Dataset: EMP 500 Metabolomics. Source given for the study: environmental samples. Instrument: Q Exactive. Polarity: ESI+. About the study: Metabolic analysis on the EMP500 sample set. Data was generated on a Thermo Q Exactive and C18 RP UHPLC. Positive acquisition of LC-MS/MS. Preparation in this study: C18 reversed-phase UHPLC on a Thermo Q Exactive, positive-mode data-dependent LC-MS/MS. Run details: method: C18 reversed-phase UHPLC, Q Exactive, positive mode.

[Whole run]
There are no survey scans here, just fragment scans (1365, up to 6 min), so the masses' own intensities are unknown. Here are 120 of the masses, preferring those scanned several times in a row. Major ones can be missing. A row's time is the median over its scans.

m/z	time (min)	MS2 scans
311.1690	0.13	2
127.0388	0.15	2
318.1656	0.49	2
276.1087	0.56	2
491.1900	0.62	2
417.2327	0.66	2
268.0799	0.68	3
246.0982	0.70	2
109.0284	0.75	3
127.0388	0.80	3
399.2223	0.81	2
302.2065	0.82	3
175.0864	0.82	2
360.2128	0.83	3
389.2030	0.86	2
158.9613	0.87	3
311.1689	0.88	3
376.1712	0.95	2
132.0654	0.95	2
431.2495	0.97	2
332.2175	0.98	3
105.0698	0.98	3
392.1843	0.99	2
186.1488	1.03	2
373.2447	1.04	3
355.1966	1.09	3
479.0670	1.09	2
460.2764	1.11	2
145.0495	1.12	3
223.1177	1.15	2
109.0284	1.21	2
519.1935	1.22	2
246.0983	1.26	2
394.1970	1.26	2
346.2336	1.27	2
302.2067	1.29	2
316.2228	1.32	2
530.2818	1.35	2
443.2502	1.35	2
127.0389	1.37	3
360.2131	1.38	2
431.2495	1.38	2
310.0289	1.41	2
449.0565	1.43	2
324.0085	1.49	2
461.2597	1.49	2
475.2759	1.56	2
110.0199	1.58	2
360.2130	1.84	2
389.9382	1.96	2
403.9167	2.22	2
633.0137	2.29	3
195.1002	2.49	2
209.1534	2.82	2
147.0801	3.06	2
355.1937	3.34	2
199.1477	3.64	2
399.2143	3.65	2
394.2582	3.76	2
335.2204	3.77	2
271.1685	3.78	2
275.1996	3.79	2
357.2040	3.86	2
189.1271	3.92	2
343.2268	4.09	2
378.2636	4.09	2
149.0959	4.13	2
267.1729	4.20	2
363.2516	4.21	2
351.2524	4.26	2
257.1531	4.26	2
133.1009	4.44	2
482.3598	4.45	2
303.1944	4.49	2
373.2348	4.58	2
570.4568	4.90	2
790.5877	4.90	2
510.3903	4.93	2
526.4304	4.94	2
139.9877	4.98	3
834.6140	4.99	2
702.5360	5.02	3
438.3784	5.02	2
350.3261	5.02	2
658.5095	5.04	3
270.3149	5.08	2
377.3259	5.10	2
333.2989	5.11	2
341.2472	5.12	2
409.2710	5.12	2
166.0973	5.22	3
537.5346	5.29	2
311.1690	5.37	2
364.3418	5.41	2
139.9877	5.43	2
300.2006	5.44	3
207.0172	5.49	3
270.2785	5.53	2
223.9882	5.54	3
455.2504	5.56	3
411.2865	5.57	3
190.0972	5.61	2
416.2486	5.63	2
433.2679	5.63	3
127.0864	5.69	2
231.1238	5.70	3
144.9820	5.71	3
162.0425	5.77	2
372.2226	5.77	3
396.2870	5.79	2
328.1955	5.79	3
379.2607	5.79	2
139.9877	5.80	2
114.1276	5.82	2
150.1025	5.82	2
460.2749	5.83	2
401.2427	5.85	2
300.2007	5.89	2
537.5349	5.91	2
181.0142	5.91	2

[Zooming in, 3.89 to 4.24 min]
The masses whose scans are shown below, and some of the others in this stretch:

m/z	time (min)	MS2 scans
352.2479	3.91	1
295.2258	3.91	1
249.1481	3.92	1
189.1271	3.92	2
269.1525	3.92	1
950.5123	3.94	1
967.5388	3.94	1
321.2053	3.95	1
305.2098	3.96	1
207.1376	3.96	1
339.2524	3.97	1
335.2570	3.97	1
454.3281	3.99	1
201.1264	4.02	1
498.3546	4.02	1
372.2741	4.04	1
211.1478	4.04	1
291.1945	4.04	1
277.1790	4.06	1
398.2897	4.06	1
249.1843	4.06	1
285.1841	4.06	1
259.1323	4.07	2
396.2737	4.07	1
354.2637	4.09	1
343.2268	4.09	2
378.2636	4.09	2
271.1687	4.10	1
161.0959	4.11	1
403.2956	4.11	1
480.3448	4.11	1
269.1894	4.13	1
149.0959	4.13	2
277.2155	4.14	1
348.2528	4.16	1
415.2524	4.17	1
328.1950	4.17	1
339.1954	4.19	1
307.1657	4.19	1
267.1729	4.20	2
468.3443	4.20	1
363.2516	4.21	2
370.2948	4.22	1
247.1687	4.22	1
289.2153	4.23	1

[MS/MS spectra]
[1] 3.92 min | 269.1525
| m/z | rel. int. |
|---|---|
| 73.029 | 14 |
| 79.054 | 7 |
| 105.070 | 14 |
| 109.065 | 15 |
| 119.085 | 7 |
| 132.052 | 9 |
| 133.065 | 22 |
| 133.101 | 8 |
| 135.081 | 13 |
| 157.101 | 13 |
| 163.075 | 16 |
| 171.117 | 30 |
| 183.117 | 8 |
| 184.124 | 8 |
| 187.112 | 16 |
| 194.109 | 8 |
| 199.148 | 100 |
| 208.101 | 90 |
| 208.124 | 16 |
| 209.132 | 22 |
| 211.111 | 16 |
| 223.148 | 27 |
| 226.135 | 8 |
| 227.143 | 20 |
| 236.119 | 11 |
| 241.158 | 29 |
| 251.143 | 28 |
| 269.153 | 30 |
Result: Ion formula probably C18H21O2+.
Peak formulas, by exact mass:
  m/z 269.153 C18H21O2+ precursor
  m/z 251.143 C18H19O+
  m/z 241.158 C17H21O+
  m/z 236.119 C17H16O+•
  m/z 227.143 C16H19O+
  m/z 223.148 C17H19+
  m/z 211.111 C15H15O+
  m/z 209.132 C16H17+
  m/z 208.124 C16H16+•
  m/z 199.148 C15H19+
  m/z 187.112 C13H15O+
  m/z 183.117 C14H15+
  m/z 171.117 C13H15+
  m/z 163.075 C10H11O2+
  m/z 157.101 C12H13+
  m/z 135.081 C9H11O+
  m/z 133.101 C10H13+
  m/z 133.065 C9H9O+
  m/z 119.085 C9H11+
  m/z 109.065 C7H9O+
  m/z 105.070 C8H9+
  m/z 79.054 C6H7+
  m/z 73.029 C3H5O2+

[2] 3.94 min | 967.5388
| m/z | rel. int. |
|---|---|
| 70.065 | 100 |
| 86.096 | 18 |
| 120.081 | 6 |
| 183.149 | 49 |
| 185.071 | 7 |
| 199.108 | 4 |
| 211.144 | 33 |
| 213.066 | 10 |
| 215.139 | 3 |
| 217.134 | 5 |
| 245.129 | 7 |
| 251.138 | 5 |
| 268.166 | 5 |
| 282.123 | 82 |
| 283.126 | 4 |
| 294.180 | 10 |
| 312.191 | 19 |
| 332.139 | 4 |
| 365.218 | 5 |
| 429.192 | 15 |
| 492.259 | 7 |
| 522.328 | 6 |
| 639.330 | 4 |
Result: Ion formula probably C51H71N10O9+. This ion alone may not settle the call.
Peak formulas, by exact mass:
  m/z 282.123 C16H16N3O2+
  m/z 268.166 C13H22N3O3+
  m/z 251.138 C13H19N2O3+
  m/z 245.129 C14H17N2O2+
  m/z 217.134 C13H17N2O+
  m/z 213.066 C12H9N2O2+
  m/z 211.144 C11H19N2O2+
  m/z 199.108 C9H15N2O3+
  m/z 185.071 C11H9N2O+
  m/z 183.149 C10H19N2O+
  m/z 120.081 C8H10N+
  m/z 86.096 C5H12N+
  m/z 70.065 C4H8N+

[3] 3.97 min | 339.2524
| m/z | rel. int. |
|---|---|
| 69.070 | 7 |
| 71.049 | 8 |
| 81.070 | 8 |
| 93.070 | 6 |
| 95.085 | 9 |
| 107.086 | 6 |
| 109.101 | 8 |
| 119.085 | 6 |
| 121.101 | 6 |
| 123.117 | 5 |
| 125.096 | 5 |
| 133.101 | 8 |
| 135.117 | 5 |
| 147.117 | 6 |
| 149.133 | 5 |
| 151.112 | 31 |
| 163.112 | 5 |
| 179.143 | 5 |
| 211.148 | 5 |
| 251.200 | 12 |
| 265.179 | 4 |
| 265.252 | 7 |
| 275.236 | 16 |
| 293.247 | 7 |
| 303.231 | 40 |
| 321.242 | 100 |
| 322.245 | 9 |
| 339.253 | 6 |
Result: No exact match. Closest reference: FA 18:2;O ([M+H]+ 297.2424), shifted by +42.0106 (+C2H2O). Ion C20H35O4+, neutral C20H34O4. The link is tentative.
Peak formulas, by exact mass:
  m/z 339.253 C20H35O4+ precursor
  m/z 321.242 C20H33O3+
  m/z 303.231 C20H31O2+
  m/z 293.247 C19H33O2+
  m/z 275.236 C19H31O+
  m/z 265.179 C16H25O3+
  m/z 179.143 C12H19O+
  m/z 163.112 C11H15O+
  m/z 151.112 C10H15O+
  m/z 149.133 C11H17+
  m/z 147.117 C11H15+
  m/z 135.117 C10H15+
  m/z 133.101 C10H13+
  m/z 125.096 C8H13O+
  m/z 123.117 C9H15+
  m/z 121.101 C9H13+
  m/z 119.085 C9H11+
  m/z 109.101 C8H13+
  m/z 107.086 C8H11+
  m/z 95.085 C7H11+
  m/z 93.070 C7H9+
  m/z 81.070 C6H9+

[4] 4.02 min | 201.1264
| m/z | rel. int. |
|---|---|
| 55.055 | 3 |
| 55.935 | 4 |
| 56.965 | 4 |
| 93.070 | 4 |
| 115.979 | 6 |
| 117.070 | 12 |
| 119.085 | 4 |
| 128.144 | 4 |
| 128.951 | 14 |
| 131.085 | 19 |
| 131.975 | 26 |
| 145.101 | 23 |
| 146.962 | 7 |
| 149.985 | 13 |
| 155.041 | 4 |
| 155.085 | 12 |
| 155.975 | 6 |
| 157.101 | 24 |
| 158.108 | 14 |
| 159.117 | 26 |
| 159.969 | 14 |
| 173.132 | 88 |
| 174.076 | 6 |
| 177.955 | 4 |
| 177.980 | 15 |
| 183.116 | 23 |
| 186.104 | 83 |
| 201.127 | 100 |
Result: Composition C14H17O+; not identified further.
Peak formulas, by exact mass:
  m/z 201.127 C14H17O+ precursor
  m/z 186.104 C13H14O+•
  m/z 183.116 C14H15+
  m/z 173.132 C13H17+
  m/z 159.117 C12H15+
  m/z 158.108 C12H14+•
  m/z 157.101 C12H13+
  m/z 155.085 C12H11+
  m/z 145.101 C11H13+
  m/z 131.085 C10H11+
  m/z 119.085 C9H11+
  m/z 117.070 C9H9+
  m/z 93.070 C7H9+

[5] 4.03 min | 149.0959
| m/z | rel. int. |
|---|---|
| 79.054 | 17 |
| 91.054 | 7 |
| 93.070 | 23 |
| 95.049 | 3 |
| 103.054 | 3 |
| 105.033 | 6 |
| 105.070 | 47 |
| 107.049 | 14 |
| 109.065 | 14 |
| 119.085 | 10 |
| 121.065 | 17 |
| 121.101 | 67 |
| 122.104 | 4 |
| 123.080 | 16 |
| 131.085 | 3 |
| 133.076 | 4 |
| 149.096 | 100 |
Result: Composition C10H13O+; not identified further.
Peak formulas, by exact mass:
  m/z 149.096 C10H13O+ precursor
  m/z 131.085 C10H11+
  m/z 123.080 C8H11O+
  m/z 121.101 C9H13+
  m/z 121.065 C8H9O+
  m/z 119.085 C9H11+
  m/z 109.065 C7H9O+
  m/z 107.049 C7H7O+
  m/z 105.070 C8H9+
  m/z 105.033 C7H5O+
  m/z 103.054 C8H7+
  m/z 95.049 C6H7O+
  m/z 93.070 C7H9+
  m/z 91.054 C7H7+
  m/z 79.054 C6H7+

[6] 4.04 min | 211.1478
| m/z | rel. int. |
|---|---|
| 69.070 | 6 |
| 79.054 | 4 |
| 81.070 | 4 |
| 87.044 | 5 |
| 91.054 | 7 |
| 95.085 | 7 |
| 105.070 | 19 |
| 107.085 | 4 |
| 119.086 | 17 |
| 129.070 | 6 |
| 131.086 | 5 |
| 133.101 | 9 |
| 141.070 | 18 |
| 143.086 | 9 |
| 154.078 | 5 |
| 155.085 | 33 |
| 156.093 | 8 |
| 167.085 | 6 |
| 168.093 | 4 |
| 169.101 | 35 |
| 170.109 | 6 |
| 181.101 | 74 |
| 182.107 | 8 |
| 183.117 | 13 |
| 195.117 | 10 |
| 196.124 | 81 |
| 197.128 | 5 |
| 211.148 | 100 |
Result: Composition C16H19+; not identified further.
Peak formulas, by exact mass:
  m/z 211.148 C16H19+ precursor
  m/z 196.124 C15H16+•
  m/z 195.117 C15H15+
  m/z 183.117 C14H15+
  m/z 181.101 C14H13+
  m/z 169.101 C13H13+
  m/z 167.085 C13H11+
  m/z 155.085 C12H11+
  m/z 143.086 C11H11+
  m/z 141.070 C11H9+
  m/z 133.101 C10H13+
  m/z 131.086 C10H11+
  m/z 129.070 C10H9+
  m/z 119.086 C9H11+
  m/z 107.085 C8H11+
  m/z 105.070 C8H9+
  m/z 95.085 C7H11+
  m/z 91.054 C7H7+
  m/z 81.070 C6H9+
  m/z 79.054 C6H7+
  m/z 69.070 C5H9+

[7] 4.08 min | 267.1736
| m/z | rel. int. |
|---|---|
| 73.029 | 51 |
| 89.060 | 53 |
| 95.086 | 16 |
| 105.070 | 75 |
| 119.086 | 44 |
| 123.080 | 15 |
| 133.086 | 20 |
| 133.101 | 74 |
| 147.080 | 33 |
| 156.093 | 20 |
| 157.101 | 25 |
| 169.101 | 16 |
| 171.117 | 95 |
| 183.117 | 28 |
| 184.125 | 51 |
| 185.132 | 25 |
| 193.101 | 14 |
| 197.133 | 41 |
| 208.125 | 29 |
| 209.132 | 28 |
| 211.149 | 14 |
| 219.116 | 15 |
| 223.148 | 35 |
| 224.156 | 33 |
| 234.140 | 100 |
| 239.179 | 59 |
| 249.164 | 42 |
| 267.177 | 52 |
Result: Precursor loses H2O to 249.164, CO to 239.179. Low-mass fragments fit 171.117 C13H15+, 169.101 C13H13+, 157.101 C12H13+, 133.101 C10H13+, 133.086 C6H13O3+, 119.086 C9H11+, 105.070 C8H9+, 95.086 C7H11+, 89.060 C4H9O2+. Possible markers: 133.086 (polyethylene glycol unit), 89.060 (polyethylene glycol unit). No formula scored well. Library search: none. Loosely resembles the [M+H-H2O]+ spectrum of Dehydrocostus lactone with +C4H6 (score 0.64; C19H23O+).

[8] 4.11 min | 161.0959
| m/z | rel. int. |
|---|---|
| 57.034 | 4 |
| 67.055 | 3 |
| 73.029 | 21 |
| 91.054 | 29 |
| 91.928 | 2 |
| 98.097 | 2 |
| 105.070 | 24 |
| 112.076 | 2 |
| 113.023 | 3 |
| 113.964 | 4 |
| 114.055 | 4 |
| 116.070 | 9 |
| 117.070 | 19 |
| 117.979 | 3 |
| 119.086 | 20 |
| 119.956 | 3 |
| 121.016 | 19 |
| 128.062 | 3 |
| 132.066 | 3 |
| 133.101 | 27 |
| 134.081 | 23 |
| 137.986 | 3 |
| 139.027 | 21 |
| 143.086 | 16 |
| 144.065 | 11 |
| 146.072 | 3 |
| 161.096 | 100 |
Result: Composition C11H13O+; not identified further. This scan alone may not settle the call.
Peak formulas, by exact mass:
  m/z 161.096 C11H13O+ precursor
  m/z 143.086 C11H11+
  m/z 133.101 C10H13+
  m/z 128.062 C10H8+•
  m/z 119.086 C9H11+
  m/z 117.070 C9H9+
  m/z 105.070 C8H9+
  m/z 91.054 C7H7+
  m/z 67.055 C5H7+
  m/z 57.034 C3H5O+

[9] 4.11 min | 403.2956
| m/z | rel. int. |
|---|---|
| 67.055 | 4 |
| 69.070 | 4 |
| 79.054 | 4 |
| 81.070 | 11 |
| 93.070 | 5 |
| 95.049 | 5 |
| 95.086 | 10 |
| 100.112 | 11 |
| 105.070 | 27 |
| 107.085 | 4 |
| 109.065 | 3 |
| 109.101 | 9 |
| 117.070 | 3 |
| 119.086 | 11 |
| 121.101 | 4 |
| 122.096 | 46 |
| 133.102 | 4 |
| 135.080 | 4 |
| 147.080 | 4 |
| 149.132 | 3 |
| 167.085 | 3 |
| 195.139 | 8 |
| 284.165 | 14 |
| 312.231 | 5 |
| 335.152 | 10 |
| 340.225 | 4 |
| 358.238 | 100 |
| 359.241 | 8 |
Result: Ion formula probably C24H39N2O3+.
Peak formulas, by exact mass:
  m/z 358.238 C22H32NO3+
  m/z 312.231 C21H30NO+
  m/z 195.139 C12H19O2+
  m/z 135.080 C9H11O+
  m/z 122.096 C8H12N+
  m/z 119.086 C9H11+
  m/z 109.101 C8H13+
  m/z 107.085 C8H11+
  m/z 105.070 C8H9+
  m/z 100.112 C6H14N+
  m/z 95.086 C7H11+
  m/z 95.049 C6H7O+
  m/z 93.070 C7H9+
  m/z 81.070 C6H9+

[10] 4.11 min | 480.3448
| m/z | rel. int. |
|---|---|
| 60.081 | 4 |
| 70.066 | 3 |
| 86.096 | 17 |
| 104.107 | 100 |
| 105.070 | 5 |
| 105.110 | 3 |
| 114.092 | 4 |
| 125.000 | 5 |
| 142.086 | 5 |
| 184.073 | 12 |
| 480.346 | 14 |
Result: Composition C24H51NO6P+; not identified further.
Peak formulas, by exact mass:
  m/z 480.346 C24H51NO6P+ precursor
  m/z 184.073 C5H15NO4P+
  m/z 142.086 C7H12NO2+
  m/z 125.000 C2H6O4P+
  m/z 114.092 C6H12NO+
  m/z 105.070 C8H9+
  m/z 104.107 C5H14NO+
  m/z 86.096 C5H12N+

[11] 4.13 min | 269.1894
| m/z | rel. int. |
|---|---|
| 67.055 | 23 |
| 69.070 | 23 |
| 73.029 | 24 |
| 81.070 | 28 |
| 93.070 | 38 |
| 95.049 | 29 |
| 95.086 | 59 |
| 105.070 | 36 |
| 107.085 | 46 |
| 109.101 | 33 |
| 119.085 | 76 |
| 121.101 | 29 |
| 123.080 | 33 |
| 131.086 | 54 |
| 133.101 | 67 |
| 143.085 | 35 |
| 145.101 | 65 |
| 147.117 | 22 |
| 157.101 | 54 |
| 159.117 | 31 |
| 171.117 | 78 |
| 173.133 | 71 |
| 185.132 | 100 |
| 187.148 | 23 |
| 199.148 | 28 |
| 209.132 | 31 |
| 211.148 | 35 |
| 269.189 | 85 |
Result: Composition C19H25O+; not identified further.
Peak formulas, by exact mass:
  m/z 269.189 C19H25O+ precursor
  m/z 211.148 C16H19+
  m/z 209.132 C16H17+
  m/z 199.148 C15H19+
  m/z 187.148 C14H19+
  m/z 185.132 C14H17+
  m/z 173.133 C13H17+
  m/z 171.117 C13H15+
  m/z 159.117 C12H15+
  m/z 157.101 C12H13+
  m/z 147.117 C11H15+
  m/z 145.101 C11H13+
  m/z 143.085 C11H11+
  m/z 133.101 C10H13+
  m/z 131.086 C10H11+
  m/z 123.080 C8H11O+
  m/z 121.101 C9H13+
  m/z 119.085 C9H11+
  m/z 109.101 C8H13+
  m/z 107.085 C8H11+
  m/z 105.070 C8H9+
  m/z 95.086 C7H11+
  m/z 95.049 C6H7O+
  m/z 93.070 C7H9+
  m/z 81.070 C6H9+
  m/z 69.070 C5H9+
  m/z 67.055 C5H7+

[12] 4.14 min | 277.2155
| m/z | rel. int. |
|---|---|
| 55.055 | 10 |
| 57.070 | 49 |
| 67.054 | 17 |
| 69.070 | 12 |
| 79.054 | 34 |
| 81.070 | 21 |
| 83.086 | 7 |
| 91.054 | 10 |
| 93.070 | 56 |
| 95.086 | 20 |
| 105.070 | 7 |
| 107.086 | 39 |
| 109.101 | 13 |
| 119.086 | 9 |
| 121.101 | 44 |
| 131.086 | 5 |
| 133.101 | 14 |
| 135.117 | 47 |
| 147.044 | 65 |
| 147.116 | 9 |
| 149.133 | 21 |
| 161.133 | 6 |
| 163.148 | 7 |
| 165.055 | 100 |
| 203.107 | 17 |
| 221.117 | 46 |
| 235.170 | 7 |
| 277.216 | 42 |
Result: Composition C18H29O2+; not identified further.
Peak formulas, by exact mass:
  m/z 277.216 C18H29O2+ precursor
  m/z 235.170 C15H23O2+
  m/z 163.148 C12H19+
  m/z 161.133 C12H17+
  m/z 149.133 C11H17+
  m/z 147.116 C11H15+
  m/z 135.117 C10H15+
  m/z 133.101 C10H13+
  m/z 131.086 C10H11+
  m/z 121.101 C9H13+
  m/z 119.086 C9H11+
  m/z 109.101 C8H13+
  m/z 107.086 C8H11+
  m/z 105.070 C8H9+
  m/z 95.086 C7H11+
  m/z 93.070 C7H9+
  m/z 91.054 C7H7+
  m/z 83.086 C6H11+
  m/z 81.070 C6H9+
  m/z 79.054 C6H7+
  m/z 69.070 C5H9+
  m/z 67.054 C5H7+
  m/z 57.070 C4H9+
  m/z 55.055 C4H7+

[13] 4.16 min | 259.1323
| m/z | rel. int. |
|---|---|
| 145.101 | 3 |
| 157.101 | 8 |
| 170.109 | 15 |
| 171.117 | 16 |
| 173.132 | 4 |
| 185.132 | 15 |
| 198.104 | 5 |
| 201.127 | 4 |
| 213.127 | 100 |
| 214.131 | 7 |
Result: Ion C16H19O3+, likely [M+H]+ of C16H18O3; structure open.
Peak formulas, by exact mass:
  m/z 213.127 C15H17O+
  m/z 185.132 C14H17+
  m/z 173.132 C13H17+
  m/z 171.117 C13H15+
  m/z 170.109 C13H14+•
  m/z 157.101 C12H13+

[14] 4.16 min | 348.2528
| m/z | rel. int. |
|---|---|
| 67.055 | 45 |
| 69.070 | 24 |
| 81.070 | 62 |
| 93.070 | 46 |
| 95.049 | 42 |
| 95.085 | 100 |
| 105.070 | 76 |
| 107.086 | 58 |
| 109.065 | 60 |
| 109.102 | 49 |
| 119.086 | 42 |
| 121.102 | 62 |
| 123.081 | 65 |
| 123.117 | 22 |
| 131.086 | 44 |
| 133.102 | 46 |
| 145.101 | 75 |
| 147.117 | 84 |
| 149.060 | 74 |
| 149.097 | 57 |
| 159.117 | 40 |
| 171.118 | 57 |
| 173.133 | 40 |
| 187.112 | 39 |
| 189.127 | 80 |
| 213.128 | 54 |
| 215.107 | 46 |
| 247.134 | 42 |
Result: Ion C21H34NO3+, likely [M+NH4]+ of C21H30O3; structure open.
Peak formulas, by exact mass:
  m/z 247.134 C15H19O3+
  m/z 189.127 C13H17O+
  m/z 187.112 C13H15O+
  m/z 173.133 C13H17+
  m/z 159.117 C12H15+
  m/z 149.097 C10H13O+
  m/z 149.060 C9H9O2+
  m/z 147.117 C11H15+
  m/z 145.101 C11H13+
  m/z 133.102 C10H13+
  m/z 131.086 C10H11+
  m/z 123.117 C9H15+
  m/z 123.081 C8H11O+
  m/z 121.102 C9H13+
  m/z 119.086 C9H11+
  m/z 109.102 C8H13+
  m/z 109.065 C7H9O+
  m/z 107.086 C8H11+
  m/z 105.070 C8H9+
  m/z 95.085 C7H11+
  m/z 95.049 C6H7O+
  m/z 93.070 C7H9+
  m/z 81.070 C6H9+
  m/z 69.070 C5H9+
  m/z 67.055 C5H7+
Chance of each structure for C21H30O3 [M+NH4]+:
  Bezisterim, C#CC1(O)CCC2C3C(O)C=C4CC(O)CCC4(C)C3CCC21C: 0.16
  16-O-Methylcafestol, COC1(CO)CC23CCC4c5ccoc5CCC4(C)C2CCC1C3: 0.04
  not listed: 0.80

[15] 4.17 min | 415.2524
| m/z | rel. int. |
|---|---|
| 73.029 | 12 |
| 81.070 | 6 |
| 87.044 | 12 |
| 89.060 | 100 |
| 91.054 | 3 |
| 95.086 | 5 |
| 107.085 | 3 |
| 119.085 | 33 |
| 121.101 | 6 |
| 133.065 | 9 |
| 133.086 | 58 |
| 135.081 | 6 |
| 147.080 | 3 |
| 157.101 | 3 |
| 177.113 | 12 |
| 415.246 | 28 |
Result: Likely Nonaethylene glycol, OCCOCCOCCOCCOCCOCCOCCOCCOCCO (C18H38O10, [M+H]+).
Peak formulas, by exact mass:
  m/z 177.113 C8H17O4+ (piece *CCOCCOCCOCCO)
  m/z 135.081 C9H11O+
  m/z 133.086 C6H13O3+ (piece *CCOCCOCCO)
  m/z 133.065 C9H9O+
  m/z 121.101 C9H13+
  m/z 119.085 C9H11+
  m/z 95.086 C7H11+
  m/z 89.060 C4H9O2+ (piece *CCOCCO)
  m/z 87.044 C4H7O2+
  m/z 81.070 C6H9+
  m/z 73.029 C3H5O2+
Chance of each structure for C18H38O10 [M+H]+:
  Nonaethylene glycol, OCCOCCOCCOCCOCCOCCOCCOCCOCCO: 0.85
  not listed: 0.15

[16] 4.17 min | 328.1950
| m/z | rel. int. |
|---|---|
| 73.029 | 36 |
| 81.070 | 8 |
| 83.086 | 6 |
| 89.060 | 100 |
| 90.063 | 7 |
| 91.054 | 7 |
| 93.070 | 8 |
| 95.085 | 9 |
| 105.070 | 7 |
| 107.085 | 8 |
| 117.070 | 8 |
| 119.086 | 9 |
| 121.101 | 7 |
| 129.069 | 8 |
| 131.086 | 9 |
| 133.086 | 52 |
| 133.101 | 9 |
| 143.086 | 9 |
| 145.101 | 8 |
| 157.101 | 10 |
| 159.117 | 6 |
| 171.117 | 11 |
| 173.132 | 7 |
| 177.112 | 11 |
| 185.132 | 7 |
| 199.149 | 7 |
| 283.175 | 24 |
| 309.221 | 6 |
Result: Tentatively O=COCCOCCOCCOCCOCCOCCO (C13H26O8, [M+NH4]+). This scan alone may not settle the call.
Peak formulas, by exact mass:
  m/z 283.175 C12H27O7+
  m/z 177.112 C8H17O4+
  m/z 159.117 C12H15+
  m/z 157.101 C12H13+
  m/z 145.101 C11H13+
  m/z 143.086 C11H11+
  m/z 133.101 C10H13+
  m/z 133.086 C6H13O3+
  m/z 131.086 C10H11+
  m/z 129.069 C10H9+
  m/z 121.101 C9H13+
  m/z 119.086 C9H11+
  m/z 117.070 C9H9+
  m/z 107.085 C8H11+
  m/z 105.070 C8H9+
  m/z 95.085 C7H11+
  m/z 93.070 C7H9+
  m/z 91.054 C7H7+
  m/z 89.060 C4H9O2+
  m/z 83.086 C6H11+
  m/z 81.070 C6H9+
  m/z 73.029 C3H5O2+
Chance of each structure for C13H26O8 [M+NH4]+:
  O=COCCOCCOCCOCCOCCOCCO: 0.52
  not listed: 0.48

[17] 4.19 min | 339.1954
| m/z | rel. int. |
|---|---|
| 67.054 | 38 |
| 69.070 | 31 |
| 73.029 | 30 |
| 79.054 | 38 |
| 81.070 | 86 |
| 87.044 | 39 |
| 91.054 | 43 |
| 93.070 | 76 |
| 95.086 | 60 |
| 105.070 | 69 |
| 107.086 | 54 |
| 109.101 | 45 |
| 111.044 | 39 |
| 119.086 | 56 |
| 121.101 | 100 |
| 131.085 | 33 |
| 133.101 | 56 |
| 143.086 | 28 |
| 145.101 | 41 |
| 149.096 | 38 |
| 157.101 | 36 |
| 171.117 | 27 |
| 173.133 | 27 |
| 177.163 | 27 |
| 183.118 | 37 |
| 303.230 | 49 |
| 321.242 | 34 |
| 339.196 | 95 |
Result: Ion formula probably C22H27O3+.
Peak formulas, by exact mass:
  m/z 339.196 C22H27O3+ precursor
  m/z 183.118 C14H15+
  m/z 177.163 C13H21+
  m/z 173.133 C13H17+
  m/z 171.117 C13H15+
  m/z 157.101 C12H13+
  m/z 149.096 C10H13O+
  m/z 145.101 C11H13+
  m/z 143.086 C11H11+
  m/z 133.101 C10H13+
  m/z 131.085 C10H11+
  m/z 121.101 C9H13+
  m/z 119.086 C9H11+
  m/z 111.044 C6H7O2+
  m/z 109.101 C8H13+
  m/z 107.086 C8H11+
  m/z 105.070 C8H9+
  m/z 95.086 C7H11+
  m/z 93.070 C7H9+
  m/z 91.054 C7H7+
  m/z 87.044 C4H7O2+
  m/z 81.070 C6H9+
  m/z 79.054 C6H7+
  m/z 73.029 C3H5O2+
  m/z 69.070 C5H9+
  m/z 67.054 C5H7+

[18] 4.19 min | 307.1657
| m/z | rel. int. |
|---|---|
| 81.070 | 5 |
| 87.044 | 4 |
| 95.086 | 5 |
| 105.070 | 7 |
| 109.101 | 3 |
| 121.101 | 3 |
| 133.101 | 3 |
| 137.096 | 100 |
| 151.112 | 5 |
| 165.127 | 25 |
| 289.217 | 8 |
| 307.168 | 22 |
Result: Low-mass fragments fit 105.070 C8H9+, 95.086 C7H11+. Tentative formulas, best first: C16H23N2O4+, score 0.17; C14H28O5P+, score 0.10. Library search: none.

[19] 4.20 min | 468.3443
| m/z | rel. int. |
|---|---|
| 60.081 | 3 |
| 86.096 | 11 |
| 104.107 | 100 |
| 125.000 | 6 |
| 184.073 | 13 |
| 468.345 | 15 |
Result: Likely the lipid LPC O-15:0 (C23H50NO6P, [M+H]+).
Peak formulas, by exact mass:
  m/z 468.345 C23H51NO6P+ precursor
  m/z 184.073 C5H15NO4P+
  m/z 125.000 C2H6O4P+
  m/z 104.107 C5H14NO+
  m/z 86.096 C5H12N+

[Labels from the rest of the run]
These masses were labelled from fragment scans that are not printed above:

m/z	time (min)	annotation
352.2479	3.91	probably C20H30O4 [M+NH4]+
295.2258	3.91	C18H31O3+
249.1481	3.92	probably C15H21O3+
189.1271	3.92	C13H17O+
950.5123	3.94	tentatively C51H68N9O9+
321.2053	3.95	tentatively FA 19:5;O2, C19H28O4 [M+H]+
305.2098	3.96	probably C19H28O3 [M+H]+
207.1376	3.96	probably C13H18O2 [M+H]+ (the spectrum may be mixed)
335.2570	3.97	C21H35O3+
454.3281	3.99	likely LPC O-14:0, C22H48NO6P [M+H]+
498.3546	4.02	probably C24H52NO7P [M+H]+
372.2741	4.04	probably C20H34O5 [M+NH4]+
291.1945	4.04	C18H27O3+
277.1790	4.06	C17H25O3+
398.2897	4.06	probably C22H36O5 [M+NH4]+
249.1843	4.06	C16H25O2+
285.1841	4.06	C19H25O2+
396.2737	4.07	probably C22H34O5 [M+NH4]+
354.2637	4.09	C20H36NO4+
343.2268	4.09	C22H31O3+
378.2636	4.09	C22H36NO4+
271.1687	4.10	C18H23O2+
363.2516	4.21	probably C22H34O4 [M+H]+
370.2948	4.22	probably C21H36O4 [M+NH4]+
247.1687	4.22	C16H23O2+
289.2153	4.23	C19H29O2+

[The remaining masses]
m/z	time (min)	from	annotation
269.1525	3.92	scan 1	tentatively C18H21O2+
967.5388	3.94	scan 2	tentatively C51H71N10O9+
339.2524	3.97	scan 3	probably C20H34O4 [M+H]+
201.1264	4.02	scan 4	C14H17O+
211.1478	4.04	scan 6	C16H19+
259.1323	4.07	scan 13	probably C16H18O3 [M+H]+
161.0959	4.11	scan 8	probably C11H13O+
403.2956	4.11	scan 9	tentatively C24H39N2O3+
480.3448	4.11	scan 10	C24H51NO6P+
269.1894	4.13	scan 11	C19H25O+
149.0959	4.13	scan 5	C10H13O+
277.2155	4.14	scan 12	C18H29O2+
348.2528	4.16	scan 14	probably C21H30O3 [M+NH4]+
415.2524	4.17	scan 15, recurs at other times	likely Nonaethylene glycol, C18H38O10 [M+H]+, usually a lab contaminant (perhaps background, or a peak's tail)
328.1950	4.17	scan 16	tentatively O=COCCOCCOCCOCCOCCOCCO, C13H26O8 [M+NH4]+, usually a lab contaminant
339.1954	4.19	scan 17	tentatively C22H27O3+
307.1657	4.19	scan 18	unassigned
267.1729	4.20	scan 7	unassigned
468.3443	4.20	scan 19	likely LPC O-15:0, C23H50NO6P [M+H]+